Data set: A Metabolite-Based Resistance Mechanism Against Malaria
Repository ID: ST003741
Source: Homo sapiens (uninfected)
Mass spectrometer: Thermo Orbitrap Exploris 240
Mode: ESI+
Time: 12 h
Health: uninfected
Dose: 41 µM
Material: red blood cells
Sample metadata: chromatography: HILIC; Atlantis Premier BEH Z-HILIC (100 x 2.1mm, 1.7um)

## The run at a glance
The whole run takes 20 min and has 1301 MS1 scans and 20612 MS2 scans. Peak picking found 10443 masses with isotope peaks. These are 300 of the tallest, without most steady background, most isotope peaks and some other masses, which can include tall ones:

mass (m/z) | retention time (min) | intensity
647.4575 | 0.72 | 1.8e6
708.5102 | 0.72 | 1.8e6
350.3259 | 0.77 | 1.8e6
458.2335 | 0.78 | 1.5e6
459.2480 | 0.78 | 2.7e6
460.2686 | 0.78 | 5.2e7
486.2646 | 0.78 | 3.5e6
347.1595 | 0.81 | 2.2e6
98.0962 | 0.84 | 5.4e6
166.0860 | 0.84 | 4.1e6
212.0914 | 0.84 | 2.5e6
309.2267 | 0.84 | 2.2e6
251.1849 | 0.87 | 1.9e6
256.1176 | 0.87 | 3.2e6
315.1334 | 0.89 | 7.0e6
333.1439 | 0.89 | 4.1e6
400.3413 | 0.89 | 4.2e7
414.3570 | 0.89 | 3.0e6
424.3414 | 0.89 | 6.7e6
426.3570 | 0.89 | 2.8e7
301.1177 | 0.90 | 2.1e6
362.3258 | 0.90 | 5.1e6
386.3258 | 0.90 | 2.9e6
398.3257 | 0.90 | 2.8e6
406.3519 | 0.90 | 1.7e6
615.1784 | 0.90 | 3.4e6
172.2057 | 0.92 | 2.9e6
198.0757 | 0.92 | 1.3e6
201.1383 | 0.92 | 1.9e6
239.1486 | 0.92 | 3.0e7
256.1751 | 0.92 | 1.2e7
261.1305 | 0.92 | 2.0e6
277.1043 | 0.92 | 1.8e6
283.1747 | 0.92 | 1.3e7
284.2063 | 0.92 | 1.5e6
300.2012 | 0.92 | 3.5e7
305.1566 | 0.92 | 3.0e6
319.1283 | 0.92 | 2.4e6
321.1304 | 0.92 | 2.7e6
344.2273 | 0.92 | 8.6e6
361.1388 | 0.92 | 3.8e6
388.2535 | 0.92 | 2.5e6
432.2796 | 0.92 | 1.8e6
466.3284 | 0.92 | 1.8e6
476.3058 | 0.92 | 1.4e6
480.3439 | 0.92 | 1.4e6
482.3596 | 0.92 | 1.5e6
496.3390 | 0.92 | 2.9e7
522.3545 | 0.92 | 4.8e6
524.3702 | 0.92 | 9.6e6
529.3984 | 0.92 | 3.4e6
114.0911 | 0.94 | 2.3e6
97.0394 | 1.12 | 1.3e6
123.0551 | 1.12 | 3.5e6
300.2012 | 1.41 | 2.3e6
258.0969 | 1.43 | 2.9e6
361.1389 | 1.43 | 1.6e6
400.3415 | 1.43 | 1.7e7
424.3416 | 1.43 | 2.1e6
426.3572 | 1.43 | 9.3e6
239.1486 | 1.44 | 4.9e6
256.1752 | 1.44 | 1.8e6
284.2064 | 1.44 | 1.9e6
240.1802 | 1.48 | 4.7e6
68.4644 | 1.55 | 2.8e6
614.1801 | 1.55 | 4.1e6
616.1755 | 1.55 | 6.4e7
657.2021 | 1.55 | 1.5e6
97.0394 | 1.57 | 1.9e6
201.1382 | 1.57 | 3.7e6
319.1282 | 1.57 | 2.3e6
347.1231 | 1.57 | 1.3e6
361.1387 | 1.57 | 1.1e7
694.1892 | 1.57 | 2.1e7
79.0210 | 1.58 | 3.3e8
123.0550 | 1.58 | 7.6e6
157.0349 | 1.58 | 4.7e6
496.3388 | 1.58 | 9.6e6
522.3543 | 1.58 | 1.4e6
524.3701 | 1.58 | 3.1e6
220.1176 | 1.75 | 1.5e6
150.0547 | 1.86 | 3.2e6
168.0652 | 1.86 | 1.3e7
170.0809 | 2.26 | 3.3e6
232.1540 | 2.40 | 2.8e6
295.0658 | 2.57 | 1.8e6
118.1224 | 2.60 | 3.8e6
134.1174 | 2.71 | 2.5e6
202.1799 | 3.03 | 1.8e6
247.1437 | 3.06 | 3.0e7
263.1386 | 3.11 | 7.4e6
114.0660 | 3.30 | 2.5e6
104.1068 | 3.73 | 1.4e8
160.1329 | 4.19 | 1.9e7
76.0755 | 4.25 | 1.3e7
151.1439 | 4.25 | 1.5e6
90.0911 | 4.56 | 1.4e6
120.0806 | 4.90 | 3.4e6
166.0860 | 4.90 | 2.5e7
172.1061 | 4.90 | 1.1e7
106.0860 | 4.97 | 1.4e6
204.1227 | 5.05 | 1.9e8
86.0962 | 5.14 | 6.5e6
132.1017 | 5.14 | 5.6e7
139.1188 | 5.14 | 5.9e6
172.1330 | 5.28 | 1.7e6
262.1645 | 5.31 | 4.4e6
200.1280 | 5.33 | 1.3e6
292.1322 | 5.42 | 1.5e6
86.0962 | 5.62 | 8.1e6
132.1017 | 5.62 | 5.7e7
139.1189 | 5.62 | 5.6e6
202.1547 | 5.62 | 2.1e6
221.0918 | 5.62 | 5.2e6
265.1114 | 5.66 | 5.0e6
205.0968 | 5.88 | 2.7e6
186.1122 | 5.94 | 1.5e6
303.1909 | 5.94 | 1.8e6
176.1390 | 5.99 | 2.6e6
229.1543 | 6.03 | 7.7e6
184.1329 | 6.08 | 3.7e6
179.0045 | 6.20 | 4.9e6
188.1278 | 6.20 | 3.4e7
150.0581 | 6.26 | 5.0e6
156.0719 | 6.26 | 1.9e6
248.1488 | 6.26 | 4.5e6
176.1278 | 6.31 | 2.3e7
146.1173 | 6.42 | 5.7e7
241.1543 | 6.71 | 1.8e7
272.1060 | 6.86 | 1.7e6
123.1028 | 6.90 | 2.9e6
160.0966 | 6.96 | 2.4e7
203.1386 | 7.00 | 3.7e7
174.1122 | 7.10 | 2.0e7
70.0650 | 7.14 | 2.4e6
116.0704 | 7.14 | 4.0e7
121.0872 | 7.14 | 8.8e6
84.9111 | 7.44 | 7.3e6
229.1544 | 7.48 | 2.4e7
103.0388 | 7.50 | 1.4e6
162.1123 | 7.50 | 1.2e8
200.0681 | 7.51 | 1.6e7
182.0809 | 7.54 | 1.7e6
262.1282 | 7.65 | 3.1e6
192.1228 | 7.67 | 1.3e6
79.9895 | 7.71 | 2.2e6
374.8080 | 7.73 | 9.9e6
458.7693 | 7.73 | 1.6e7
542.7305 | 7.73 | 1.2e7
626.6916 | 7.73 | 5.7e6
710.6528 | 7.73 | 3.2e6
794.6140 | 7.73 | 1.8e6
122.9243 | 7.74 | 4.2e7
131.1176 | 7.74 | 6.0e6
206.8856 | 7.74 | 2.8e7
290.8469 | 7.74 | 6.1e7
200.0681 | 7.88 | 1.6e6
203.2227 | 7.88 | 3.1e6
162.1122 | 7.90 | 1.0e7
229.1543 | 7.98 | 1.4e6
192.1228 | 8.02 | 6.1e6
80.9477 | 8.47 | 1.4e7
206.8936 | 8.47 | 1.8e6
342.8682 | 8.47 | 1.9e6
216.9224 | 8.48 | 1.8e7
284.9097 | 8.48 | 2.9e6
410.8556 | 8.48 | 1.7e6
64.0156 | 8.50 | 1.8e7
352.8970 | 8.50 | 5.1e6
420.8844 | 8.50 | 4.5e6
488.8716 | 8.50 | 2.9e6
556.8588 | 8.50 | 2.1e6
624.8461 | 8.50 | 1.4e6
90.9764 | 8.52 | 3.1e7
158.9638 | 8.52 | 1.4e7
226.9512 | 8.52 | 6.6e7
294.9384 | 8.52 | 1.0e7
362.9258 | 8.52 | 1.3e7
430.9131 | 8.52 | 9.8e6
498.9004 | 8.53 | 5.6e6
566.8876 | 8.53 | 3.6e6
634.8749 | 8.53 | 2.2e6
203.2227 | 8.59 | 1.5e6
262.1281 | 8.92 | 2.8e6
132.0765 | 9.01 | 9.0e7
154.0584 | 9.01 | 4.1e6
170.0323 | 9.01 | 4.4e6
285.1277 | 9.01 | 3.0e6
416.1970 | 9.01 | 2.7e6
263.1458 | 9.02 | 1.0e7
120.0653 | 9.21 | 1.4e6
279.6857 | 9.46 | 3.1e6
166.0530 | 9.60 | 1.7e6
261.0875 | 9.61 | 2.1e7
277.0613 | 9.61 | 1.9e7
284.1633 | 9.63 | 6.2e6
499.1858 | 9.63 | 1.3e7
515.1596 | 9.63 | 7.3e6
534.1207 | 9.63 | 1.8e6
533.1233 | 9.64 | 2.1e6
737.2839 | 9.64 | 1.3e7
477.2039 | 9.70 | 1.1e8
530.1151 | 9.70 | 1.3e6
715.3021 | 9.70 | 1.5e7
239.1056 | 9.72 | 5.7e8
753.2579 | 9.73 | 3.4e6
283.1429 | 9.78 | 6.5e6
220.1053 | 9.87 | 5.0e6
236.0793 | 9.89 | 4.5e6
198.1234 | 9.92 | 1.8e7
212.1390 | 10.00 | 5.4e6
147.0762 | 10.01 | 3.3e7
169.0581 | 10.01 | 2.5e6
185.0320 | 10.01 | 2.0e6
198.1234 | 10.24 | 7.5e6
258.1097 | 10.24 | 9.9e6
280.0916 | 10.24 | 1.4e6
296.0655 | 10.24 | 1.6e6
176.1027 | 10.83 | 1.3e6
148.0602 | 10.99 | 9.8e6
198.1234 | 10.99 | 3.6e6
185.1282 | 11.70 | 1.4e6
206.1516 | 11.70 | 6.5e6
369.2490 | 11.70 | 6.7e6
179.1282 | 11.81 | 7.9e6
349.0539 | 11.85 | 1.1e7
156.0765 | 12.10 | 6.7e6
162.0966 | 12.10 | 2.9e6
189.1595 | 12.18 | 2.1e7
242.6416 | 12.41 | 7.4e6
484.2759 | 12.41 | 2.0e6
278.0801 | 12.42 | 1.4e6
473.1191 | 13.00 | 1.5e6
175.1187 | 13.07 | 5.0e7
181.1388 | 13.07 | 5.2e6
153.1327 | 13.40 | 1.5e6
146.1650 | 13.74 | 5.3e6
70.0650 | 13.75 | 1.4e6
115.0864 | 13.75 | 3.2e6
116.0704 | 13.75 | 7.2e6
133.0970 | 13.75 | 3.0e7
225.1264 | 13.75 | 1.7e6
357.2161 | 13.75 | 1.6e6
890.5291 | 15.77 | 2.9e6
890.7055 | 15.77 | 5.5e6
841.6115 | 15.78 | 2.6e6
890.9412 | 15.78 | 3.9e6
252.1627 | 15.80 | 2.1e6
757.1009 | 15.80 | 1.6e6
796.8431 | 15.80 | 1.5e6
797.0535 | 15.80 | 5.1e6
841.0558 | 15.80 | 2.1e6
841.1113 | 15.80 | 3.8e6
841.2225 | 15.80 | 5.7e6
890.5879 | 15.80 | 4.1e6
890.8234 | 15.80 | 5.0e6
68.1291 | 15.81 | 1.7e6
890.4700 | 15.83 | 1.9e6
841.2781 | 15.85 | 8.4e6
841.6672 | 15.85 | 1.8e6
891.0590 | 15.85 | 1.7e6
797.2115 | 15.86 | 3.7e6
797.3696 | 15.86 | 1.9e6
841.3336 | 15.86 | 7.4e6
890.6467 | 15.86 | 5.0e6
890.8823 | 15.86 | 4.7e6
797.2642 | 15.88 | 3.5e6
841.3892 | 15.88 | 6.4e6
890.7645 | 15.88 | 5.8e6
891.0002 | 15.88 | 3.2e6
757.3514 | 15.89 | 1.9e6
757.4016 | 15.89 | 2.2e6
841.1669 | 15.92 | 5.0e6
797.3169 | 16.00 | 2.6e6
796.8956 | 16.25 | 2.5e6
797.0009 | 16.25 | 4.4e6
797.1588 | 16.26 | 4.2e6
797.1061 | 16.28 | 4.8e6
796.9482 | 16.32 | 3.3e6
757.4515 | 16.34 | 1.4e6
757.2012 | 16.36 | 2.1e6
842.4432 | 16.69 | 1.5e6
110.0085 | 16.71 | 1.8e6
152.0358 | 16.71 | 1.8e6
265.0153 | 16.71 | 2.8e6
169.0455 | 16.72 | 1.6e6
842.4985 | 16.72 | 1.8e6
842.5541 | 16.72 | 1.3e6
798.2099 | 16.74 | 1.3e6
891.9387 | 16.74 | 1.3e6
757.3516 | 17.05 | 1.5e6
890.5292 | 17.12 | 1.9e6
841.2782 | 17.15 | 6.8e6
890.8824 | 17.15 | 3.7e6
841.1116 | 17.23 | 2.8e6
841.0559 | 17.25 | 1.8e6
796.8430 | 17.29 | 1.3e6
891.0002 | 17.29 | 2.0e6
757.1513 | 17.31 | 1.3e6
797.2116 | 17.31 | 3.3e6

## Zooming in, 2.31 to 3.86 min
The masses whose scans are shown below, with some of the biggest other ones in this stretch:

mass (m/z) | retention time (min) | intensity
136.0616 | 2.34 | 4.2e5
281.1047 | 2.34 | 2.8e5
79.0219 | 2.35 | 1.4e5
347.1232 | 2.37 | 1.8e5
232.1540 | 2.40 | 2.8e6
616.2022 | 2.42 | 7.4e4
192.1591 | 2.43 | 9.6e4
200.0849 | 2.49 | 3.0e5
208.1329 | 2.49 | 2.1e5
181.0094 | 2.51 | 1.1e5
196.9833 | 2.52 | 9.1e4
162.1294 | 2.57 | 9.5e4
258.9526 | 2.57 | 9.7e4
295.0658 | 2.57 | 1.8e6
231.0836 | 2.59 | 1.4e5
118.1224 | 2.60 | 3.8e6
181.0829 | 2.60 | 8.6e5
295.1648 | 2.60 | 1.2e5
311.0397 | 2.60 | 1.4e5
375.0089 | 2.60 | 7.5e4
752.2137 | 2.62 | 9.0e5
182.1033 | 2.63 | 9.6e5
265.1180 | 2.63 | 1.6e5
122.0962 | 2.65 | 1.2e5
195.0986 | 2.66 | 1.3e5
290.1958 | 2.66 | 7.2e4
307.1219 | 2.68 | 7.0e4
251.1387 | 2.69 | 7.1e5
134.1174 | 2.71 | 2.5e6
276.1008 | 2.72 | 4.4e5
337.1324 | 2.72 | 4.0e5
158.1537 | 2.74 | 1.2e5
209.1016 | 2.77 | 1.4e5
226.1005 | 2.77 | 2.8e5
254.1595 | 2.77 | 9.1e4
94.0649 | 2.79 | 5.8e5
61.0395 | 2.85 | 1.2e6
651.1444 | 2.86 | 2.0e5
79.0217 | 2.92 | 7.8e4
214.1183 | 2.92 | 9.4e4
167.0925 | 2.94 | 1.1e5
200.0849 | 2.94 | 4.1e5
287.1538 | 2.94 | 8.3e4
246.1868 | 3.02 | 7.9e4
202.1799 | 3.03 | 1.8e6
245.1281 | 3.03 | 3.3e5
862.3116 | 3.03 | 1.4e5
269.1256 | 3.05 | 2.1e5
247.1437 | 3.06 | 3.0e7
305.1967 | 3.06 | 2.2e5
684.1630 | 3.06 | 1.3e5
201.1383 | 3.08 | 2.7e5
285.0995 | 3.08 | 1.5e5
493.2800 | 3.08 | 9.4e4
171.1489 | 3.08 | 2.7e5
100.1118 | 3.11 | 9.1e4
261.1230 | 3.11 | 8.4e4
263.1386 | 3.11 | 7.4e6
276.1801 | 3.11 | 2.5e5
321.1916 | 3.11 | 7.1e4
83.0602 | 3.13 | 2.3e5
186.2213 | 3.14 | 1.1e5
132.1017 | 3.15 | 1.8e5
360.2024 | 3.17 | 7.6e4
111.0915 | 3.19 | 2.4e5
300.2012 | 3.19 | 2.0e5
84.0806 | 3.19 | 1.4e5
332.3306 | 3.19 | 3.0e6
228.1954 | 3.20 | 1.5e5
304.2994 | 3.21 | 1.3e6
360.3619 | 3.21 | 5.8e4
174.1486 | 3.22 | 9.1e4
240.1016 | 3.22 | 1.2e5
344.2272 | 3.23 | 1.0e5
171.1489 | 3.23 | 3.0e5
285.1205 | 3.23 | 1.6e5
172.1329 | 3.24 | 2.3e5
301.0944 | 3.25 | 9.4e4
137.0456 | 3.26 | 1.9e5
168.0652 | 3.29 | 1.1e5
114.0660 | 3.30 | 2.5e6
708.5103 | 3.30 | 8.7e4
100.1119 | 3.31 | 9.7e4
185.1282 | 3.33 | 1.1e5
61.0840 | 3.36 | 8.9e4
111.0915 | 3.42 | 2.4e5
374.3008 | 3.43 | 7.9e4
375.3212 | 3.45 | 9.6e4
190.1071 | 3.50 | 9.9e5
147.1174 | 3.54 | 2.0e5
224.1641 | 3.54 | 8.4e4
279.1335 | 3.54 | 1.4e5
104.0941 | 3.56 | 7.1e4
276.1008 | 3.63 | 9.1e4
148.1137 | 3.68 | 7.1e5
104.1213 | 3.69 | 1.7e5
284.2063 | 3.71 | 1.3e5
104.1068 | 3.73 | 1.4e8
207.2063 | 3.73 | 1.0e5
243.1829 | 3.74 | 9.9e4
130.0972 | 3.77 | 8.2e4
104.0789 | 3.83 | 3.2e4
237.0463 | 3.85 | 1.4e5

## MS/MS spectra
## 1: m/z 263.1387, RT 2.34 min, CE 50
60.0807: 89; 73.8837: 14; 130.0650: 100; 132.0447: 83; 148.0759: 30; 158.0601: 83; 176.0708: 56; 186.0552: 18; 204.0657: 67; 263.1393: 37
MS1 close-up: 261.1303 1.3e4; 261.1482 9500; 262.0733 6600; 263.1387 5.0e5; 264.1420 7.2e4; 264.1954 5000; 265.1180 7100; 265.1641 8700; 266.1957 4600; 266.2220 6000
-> The ion is C14H19N2O3+.

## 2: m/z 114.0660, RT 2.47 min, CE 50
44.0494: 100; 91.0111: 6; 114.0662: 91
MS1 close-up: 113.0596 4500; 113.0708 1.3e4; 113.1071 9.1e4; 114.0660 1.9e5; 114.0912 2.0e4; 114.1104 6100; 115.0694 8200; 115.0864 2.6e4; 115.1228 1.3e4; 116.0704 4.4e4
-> Likely formula C4H7N3O ([M+H]+, ion C4H8N3O+). This scan alone may not settle the call.
Candidates for C4H7N3O [M+H]+, with the chance of each:
Creatinine, CN1CC(=O)NC1=N (33%)
other (67%)

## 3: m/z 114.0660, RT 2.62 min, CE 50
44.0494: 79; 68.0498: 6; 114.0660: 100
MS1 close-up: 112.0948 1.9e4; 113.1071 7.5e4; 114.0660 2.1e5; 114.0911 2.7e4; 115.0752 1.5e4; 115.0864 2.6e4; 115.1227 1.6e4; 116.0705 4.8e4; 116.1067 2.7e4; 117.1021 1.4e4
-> Likely formula C4H7N3O ([M+H]+, ion C4H8N3O+).
Candidates for C4H7N3O [M+H]+, with the chance of each:
Creatinine, CN1CC(=O)NC1=N (40%)
other (60%)

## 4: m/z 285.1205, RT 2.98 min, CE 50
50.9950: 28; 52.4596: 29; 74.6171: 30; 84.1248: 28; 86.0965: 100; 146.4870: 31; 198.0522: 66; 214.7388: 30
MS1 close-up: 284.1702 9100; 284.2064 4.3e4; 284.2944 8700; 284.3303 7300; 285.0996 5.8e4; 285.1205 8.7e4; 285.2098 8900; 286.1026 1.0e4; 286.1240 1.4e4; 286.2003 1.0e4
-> The ion is C14H18N2NaO3+. This ion alone may not settle the call.

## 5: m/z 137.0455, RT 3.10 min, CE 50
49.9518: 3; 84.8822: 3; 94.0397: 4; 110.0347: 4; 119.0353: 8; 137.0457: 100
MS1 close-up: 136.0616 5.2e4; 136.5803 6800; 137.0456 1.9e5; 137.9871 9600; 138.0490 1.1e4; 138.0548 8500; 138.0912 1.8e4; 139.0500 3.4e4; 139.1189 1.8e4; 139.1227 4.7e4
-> Likely formula C5H4N4O ([M+H]+, ion C5H5N4O+).
Candidates for C5H4N4O [M+H]+, with the chance of each:
Hypoxanthine, Oc1ncnc2nc[nH]c12 (43%)
Allopurinol, Oc1ncnc2n[nH]cc12 (7%)
2-Hydroxypurine, O=c1ncc2[nH]cnc2[nH]1 (6%)
other (44%)

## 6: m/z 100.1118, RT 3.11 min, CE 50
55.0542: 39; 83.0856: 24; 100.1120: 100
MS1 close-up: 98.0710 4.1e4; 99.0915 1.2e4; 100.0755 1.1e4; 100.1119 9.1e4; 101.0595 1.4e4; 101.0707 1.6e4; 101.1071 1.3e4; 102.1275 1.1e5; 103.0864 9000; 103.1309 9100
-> The ion is C6H14N+.

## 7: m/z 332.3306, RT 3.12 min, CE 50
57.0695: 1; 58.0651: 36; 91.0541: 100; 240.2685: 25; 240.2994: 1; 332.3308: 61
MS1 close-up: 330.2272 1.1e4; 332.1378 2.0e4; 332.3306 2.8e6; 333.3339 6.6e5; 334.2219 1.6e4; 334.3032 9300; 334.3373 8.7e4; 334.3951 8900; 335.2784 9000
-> The ion is C23H42N+. Class: Benzene and substituted derivatives.

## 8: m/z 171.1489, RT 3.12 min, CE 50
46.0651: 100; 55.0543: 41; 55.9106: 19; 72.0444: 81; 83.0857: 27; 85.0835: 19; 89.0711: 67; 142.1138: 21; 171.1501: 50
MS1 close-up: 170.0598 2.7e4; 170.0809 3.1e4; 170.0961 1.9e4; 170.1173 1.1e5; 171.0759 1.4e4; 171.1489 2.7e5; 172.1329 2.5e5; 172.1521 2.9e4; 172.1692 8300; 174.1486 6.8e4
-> Best structure, with high confidence: 3-Cyclohexyl-1,1-dimethylurea, CN(C)C(=O)NC1CCCCC1 (C9H18N2O, [M+H]+). Class: Organic carbonic acids and derivatives.
Candidates for C9H18N2O [M+H]+, with the chance of each:
3-Cyclohexyl-1,1-dimethylurea, CN(C)C(=O)NC1CCCCC1 (91%)
other (9%)

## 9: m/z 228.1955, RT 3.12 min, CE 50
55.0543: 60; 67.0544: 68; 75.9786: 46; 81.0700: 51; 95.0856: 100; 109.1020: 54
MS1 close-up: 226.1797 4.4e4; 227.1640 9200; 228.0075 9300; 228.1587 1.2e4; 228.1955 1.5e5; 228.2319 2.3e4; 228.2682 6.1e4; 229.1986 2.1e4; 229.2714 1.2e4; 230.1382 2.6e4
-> The ion is C13H26NO2+.

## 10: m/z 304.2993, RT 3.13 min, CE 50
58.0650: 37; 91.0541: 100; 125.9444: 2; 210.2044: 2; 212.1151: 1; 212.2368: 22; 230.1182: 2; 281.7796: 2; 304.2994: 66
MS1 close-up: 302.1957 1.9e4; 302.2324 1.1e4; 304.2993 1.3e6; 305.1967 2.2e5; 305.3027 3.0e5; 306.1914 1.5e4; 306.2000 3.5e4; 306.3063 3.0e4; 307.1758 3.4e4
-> Benzododecinium, CCCCCCCCCCCC[N+](C)(C)Cc1ccccc1 or a close isomer (C21H38N, [M]+). Class: Benzene and substituted derivatives.

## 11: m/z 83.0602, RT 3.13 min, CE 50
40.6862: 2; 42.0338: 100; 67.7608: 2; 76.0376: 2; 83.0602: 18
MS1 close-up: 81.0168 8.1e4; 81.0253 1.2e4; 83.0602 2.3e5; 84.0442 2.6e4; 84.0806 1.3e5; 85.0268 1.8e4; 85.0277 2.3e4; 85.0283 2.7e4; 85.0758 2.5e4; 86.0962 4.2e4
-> The ion is C4H7N2+. This scan alone may not settle the call.

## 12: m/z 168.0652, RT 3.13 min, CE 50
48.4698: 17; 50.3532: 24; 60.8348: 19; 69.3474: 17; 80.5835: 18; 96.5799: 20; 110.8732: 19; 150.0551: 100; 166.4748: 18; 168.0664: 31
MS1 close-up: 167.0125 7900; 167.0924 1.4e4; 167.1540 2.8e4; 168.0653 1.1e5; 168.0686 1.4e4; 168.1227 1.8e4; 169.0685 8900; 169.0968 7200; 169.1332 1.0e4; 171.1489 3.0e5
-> Neutral losses: H2O to 150.0551. The ion is C8H10NO3+. This scan alone may not settle the call. Much of the strong signal is not assigned to this ion.

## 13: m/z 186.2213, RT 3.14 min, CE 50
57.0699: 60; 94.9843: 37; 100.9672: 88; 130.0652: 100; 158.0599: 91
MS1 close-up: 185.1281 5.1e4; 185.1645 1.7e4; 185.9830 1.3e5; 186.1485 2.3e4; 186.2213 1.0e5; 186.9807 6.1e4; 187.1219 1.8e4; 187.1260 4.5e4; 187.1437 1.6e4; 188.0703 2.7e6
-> Ion formula probably C12H28N+. Much of the strong signal is not assigned to this ion. The spectrum may be mixed.

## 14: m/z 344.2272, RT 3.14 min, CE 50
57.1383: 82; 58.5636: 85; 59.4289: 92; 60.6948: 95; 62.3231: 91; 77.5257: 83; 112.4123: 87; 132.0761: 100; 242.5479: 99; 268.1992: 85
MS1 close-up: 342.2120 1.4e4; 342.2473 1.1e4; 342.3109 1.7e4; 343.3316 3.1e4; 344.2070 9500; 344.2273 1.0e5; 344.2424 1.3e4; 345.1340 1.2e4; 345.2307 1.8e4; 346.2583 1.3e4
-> Ion formula probably C14H34NO8+. This scan alone may not settle the call. Much of the strong signal is not assigned to this ion.

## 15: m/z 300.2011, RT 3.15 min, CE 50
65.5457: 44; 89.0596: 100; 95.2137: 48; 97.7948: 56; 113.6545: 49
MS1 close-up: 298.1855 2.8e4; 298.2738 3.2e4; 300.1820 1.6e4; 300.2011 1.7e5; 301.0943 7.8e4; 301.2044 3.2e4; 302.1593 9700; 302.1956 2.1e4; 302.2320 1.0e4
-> The ion is C12H30NO7+. This scan alone may not settle the call. Much of the strong signal is not assigned to this ion.

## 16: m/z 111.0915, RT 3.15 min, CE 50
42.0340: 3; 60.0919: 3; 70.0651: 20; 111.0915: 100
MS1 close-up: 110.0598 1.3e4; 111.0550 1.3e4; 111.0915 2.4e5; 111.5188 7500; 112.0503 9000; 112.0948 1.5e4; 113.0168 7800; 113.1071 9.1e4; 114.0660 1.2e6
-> The ion is C6H11N2+.

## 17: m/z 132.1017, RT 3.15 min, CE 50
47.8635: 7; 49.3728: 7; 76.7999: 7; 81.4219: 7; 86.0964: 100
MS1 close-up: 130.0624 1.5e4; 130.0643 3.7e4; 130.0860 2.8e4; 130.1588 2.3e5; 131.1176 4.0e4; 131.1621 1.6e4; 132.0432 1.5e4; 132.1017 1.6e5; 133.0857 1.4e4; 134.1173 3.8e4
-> Neutral losses: CH2O2 to 86.0964. Likely formula C6H13NO2 ([M+H]+, ion C6H14NO2+). Class: Carboxylic acids and derivatives. This scan alone may not settle the call.

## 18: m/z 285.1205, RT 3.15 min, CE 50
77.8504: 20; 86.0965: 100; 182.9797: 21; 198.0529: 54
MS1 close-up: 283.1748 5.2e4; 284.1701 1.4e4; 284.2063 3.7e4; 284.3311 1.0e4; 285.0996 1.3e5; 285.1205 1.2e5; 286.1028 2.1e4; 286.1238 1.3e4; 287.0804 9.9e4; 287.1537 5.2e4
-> The ion is C14H18N2NaO3+. This ion alone may not settle the call. The spectrum may be mixed.

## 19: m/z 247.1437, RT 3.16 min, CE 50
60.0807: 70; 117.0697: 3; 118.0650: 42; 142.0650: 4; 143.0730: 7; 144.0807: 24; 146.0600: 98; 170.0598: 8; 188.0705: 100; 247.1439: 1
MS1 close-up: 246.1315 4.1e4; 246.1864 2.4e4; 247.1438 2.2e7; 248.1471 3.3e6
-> Level 2: Hypaphorine | C14H18N2O2 | [M+H]+ | C[N+](C)(C)C(Cc1c[nH]c2ccccc12)C(=O)[O-]. (Organic acids and derivatives / Carboxylic acids and derivatives)

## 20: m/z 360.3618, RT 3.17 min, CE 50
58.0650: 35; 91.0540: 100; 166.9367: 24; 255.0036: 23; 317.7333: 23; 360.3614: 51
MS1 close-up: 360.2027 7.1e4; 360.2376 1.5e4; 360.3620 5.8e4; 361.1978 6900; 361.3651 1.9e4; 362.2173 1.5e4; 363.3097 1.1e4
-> The ion is C25H46N+. Class: Benzene and substituted derivatives.

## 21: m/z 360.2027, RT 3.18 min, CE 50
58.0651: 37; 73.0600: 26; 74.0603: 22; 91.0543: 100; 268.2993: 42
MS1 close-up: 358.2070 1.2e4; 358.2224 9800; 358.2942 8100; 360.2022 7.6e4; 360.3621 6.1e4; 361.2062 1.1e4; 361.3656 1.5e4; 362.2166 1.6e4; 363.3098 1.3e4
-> Fragments with one fitting formula: 91.0543 C7H7+, 74.0603 C3H8NO+, 58.0651 C3H8N+. Formula: undetermined. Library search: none.

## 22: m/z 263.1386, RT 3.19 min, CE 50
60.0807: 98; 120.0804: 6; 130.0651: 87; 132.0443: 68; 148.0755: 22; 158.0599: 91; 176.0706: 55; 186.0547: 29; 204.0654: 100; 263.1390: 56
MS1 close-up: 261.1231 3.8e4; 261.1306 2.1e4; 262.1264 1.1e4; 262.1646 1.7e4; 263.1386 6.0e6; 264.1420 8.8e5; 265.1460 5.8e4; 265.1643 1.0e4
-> The ion is C14H19N2O3+.

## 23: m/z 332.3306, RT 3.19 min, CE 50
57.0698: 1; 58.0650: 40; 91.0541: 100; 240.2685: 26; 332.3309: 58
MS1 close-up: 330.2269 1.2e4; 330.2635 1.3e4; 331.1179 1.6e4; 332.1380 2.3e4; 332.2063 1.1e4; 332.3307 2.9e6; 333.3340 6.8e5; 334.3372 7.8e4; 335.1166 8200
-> Benzyl-dimethyl-tetradecylammonium, CCCCCCCCCCCCCC[N+](C)(C)Cc1ccccc1 or a close isomer (C23H42N, [M]+). Class: Benzene and substituted derivatives.

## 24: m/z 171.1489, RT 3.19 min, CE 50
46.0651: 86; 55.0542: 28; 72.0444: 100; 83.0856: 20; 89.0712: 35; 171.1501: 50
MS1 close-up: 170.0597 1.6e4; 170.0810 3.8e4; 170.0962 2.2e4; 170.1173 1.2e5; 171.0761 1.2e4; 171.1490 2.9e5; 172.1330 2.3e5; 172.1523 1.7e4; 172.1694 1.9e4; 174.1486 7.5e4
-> Best structure, with high confidence: 3-Cyclohexyl-1,1-dimethylurea, CN(C)C(=O)NC1CCCCC1 (C9H18N2O, [M+H]+). Class: Organic carbonic acids and derivatives.
Candidates for C9H18N2O [M+H]+, with the chance of each:
3-Cyclohexyl-1,1-dimethylurea, CN(C)C(=O)NC1CCCCC1 (92%)
other (8%)

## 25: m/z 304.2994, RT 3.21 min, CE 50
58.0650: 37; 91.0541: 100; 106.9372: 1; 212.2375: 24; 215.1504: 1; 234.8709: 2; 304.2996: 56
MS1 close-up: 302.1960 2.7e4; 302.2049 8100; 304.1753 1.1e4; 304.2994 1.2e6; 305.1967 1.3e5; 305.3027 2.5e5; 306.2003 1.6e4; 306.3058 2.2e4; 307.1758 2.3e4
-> The ion is C21H38N+. Class: Benzene and substituted derivatives.

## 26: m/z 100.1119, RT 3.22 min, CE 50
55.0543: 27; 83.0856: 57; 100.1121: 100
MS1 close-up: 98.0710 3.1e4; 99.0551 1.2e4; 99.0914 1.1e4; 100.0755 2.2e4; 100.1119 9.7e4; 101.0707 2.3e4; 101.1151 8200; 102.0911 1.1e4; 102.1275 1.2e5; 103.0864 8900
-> The ion is C6H14N+.

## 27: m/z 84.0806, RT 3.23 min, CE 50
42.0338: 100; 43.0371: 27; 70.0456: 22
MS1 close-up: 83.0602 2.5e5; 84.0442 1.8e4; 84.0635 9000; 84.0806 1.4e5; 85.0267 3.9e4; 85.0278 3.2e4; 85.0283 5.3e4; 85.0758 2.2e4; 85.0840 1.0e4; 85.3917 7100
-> The ion is C5H10N+. Possibly formed in the source.

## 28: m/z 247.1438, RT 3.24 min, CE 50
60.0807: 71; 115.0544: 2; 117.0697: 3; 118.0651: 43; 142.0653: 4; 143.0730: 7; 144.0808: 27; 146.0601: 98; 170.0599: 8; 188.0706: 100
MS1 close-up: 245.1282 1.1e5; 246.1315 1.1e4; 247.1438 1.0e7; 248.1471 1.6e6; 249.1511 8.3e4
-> Putatively Hypaphorine (C14H18N2O2, [M+H]+): C[N+](C)(C)C(Cc1c[nH]c2ccccc12)C(=O)[O-]. Belongs to Organic acids and derivatives / Carboxylic acids and derivatives.

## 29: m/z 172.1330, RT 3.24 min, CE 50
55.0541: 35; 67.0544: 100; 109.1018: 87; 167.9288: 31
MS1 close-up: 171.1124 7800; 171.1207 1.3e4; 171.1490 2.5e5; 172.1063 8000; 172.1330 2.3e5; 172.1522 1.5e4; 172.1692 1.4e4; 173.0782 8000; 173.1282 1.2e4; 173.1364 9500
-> The ion is C9H18NO2+.

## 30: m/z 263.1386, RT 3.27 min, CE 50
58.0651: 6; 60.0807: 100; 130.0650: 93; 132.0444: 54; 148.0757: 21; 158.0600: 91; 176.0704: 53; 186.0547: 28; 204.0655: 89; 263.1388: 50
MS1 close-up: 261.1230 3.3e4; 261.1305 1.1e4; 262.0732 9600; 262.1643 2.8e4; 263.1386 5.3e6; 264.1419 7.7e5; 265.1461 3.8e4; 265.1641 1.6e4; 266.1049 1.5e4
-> The ion is C14H19N2O3+.

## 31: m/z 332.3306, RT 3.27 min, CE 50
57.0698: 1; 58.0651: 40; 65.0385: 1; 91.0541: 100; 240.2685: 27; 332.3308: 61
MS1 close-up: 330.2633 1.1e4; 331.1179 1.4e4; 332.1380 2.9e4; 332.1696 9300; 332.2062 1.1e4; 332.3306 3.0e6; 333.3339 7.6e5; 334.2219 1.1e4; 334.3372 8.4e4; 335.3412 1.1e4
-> The ion is C23H42N+. Class: Benzene and substituted derivatives.

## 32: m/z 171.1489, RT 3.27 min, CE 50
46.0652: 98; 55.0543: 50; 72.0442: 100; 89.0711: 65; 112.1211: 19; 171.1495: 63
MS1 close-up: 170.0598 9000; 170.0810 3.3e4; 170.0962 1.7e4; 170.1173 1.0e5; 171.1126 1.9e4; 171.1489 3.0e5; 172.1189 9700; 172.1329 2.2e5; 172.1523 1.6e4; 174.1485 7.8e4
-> Likely formula C9H18N2O ([M+H]+, ion C9H19N2O+). Class: Organic carbonic acids and derivatives.
Candidates for C9H18N2O [M+H]+, with the chance of each:
3-Cyclohexyl-1,1-dimethylurea, CN(C)C(=O)NC1CCCCC1 (19%)
other (81%)

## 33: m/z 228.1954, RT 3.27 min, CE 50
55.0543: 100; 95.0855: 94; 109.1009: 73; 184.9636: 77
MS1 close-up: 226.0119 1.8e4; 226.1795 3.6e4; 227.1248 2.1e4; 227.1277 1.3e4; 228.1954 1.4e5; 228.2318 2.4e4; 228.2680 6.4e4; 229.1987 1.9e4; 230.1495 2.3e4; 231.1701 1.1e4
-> The ion is C13H26NO2+.

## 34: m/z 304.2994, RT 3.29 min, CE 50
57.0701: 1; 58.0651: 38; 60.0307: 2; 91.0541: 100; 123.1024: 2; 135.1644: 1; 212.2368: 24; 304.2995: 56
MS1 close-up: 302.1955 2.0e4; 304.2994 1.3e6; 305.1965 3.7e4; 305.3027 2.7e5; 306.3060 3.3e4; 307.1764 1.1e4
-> The ion is C21H38N+. Class: Benzene and substituted derivatives.

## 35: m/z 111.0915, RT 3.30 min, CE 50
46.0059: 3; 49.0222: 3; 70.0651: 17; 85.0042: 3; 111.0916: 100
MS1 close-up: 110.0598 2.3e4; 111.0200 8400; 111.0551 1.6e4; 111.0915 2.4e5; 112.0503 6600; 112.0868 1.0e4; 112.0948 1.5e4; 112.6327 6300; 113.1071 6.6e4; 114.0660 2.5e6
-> The ion is C6H11N2+.

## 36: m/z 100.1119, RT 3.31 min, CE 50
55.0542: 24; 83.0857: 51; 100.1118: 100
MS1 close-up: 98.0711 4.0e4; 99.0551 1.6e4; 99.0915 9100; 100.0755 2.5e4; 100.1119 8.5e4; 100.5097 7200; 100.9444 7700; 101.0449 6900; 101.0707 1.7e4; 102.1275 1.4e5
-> The ion is C6H14N+.

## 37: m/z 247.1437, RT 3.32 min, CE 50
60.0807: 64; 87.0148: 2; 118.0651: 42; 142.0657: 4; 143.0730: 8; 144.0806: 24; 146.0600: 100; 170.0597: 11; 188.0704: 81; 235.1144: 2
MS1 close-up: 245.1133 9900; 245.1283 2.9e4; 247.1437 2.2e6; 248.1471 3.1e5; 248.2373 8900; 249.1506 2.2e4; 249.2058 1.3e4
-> Neutral formula C14H18N2O2 ([M+H]+); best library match Hypaphorine, SMILES C[N+](C)(C)C(Cc1c[nH]c2ccccc12)C(=O)[O-]. Compound class: Organic acids and derivatives / Carboxylic acids and derivatives.

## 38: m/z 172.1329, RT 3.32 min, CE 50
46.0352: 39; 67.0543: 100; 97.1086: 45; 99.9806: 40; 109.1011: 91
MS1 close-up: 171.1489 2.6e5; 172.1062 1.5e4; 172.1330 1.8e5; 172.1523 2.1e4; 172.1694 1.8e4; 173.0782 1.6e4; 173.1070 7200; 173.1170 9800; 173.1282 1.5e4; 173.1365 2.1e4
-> The ion is C9H18NO2+.

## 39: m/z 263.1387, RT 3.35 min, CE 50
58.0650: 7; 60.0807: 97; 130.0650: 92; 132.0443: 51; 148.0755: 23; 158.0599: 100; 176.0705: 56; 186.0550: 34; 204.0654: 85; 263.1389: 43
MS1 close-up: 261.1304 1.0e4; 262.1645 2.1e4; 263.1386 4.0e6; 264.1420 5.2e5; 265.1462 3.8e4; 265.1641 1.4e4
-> The ion is C14H19N2O3+.

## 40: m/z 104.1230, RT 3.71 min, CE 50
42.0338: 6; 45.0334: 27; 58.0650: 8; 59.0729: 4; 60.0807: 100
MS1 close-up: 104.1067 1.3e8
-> Formula: undetermined. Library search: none. The spectrum may be mixed.

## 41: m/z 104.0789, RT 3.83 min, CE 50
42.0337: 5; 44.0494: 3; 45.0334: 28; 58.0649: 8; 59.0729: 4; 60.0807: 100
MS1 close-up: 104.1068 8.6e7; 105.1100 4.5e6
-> Formula: undetermined. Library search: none. The spectrum may be mixed.

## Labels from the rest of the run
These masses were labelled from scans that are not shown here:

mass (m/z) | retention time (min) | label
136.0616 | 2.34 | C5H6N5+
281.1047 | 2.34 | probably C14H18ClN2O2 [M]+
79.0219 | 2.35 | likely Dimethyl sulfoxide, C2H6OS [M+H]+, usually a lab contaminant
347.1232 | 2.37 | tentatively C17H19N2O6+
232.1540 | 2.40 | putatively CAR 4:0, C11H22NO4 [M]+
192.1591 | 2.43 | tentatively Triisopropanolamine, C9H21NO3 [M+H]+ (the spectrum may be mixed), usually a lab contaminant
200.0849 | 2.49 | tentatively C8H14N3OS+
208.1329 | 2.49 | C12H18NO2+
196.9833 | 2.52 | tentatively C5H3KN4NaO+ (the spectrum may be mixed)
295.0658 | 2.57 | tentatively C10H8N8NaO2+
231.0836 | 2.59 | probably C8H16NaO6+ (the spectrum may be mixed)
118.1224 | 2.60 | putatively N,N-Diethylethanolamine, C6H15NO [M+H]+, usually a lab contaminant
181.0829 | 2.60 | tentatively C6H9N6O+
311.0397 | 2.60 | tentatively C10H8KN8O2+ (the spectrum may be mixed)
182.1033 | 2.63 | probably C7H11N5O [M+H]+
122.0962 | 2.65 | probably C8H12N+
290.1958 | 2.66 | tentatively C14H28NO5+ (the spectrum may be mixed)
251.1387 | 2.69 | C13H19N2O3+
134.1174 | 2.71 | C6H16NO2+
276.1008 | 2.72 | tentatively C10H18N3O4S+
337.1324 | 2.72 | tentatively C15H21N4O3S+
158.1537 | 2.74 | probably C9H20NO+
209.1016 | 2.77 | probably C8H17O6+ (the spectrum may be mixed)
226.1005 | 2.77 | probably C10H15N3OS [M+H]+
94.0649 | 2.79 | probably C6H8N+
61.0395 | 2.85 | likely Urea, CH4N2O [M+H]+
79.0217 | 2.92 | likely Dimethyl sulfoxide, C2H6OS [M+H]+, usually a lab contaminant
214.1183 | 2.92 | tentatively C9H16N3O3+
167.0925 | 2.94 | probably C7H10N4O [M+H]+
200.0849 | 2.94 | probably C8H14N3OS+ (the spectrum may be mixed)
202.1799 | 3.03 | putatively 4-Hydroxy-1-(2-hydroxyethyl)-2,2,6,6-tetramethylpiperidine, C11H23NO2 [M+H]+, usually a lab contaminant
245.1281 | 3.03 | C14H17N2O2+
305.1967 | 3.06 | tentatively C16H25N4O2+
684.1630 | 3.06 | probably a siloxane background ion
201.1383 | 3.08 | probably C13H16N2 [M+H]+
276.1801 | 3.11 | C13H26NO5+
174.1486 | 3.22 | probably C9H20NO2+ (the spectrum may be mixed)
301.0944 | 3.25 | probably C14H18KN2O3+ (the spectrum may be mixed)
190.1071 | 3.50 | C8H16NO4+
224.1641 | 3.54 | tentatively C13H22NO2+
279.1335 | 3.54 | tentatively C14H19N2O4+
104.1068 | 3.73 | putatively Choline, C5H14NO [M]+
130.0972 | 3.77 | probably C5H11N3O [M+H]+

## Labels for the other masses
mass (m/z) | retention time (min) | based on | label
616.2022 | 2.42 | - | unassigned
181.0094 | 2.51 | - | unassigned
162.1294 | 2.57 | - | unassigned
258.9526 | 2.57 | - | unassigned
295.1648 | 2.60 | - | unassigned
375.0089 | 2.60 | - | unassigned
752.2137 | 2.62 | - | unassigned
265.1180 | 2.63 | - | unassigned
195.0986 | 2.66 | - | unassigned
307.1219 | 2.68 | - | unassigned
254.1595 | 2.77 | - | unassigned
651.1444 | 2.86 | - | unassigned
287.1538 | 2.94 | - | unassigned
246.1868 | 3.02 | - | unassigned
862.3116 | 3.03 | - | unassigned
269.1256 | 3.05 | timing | probably [M+Na]+ of the molecule that gives 247.1437 (putatively Hypaphorine)
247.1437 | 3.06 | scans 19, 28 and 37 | putatively Hypaphorine, C14H18N2O2 [M+H]+
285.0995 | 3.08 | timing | probably [M+K]+ of the molecule that gives 247.1437 (putatively Hypaphorine)
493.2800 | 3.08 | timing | probably [2M+H]+ of the molecule that gives 247.1437 (putatively Hypaphorine)
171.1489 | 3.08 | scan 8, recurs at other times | 3-Cyclohexyl-1,1-dimethylurea, C9H18N2O [M+H]+ (perhaps background, or a peak's tail)
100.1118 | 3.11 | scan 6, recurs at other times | C6H14N+ (perhaps background, or a peak's tail)
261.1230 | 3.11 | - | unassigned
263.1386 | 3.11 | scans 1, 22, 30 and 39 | C14H19N2O3+
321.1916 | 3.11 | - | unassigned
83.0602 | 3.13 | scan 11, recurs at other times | probably C4H7N2+ (perhaps background, or a peak's tail)
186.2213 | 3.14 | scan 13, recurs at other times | tentatively C12H28N+ (the spectrum may be mixed) (perhaps background, or a peak's tail)
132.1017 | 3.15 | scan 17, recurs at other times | probably C6H13NO2 [M+H]+ (perhaps background, or a peak's tail)
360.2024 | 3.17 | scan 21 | unassigned
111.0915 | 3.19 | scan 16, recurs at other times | C6H11N2+ (perhaps background, or a peak's tail)
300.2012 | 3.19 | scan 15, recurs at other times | probably C12H30NO7+ (the spectrum may be mixed) (perhaps background, or a peak's tail)
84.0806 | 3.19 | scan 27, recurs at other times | C5H10N+ (perhaps background, or a peak's tail)
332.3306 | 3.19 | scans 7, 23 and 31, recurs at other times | Benzyl-dimethyl-tetradecylammonium or an isomer, C23H42N [M]+, usually a lab contaminant (perhaps background, or a peak's tail)
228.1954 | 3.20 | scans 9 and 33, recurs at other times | C13H26NO2+ (perhaps background, or a peak's tail)
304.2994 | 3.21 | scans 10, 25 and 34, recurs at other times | Benzododecinium or an isomer, C21H38N [M]+, usually a lab contaminant (perhaps background, or a peak's tail)
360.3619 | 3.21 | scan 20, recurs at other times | C25H46N+ (perhaps background, or a peak's tail)
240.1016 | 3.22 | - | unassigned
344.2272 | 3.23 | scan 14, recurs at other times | tentatively C14H34NO8+ (the spectrum may be mixed) (perhaps background, or a peak's tail)
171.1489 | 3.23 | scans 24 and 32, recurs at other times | 3-Cyclohexyl-1,1-dimethylurea, C9H18N2O [M+H]+ (perhaps background, or a peak's tail)
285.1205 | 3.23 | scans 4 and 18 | probably C14H18N2NaO3+
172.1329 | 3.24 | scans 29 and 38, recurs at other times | C9H18NO2+ (perhaps background, or a peak's tail)
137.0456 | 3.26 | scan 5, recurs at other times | probably C5H4N4O [M+H]+ (perhaps background, or a peak's tail)
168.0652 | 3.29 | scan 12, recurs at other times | probably C8H10NO3+ (the spectrum may be mixed) (perhaps background, or a peak's tail)
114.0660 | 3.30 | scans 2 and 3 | probably C4H7N3O [M+H]+
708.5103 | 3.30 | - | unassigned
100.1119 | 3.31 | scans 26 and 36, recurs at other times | C6H14N+ (perhaps background, or a peak's tail)
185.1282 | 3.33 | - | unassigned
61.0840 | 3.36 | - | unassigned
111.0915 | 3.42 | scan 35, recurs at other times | C6H11N2+ (perhaps background, or a peak's tail)
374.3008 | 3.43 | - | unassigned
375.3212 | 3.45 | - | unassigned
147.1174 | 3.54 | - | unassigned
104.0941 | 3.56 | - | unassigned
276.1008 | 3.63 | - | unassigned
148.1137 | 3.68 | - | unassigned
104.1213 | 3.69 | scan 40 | unassigned
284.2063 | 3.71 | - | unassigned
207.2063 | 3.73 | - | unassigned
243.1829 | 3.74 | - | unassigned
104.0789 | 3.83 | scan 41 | unassigned
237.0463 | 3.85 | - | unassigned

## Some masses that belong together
- At 3.06 min, 4 masses probably come from one molecule, putatively Hypaphorine (C14H18N2O2): 247.1437 [M+H]+, 269.1256 [M+Na]+, 285.0995 [M+K]+ and 493.2800 [2M+H]+.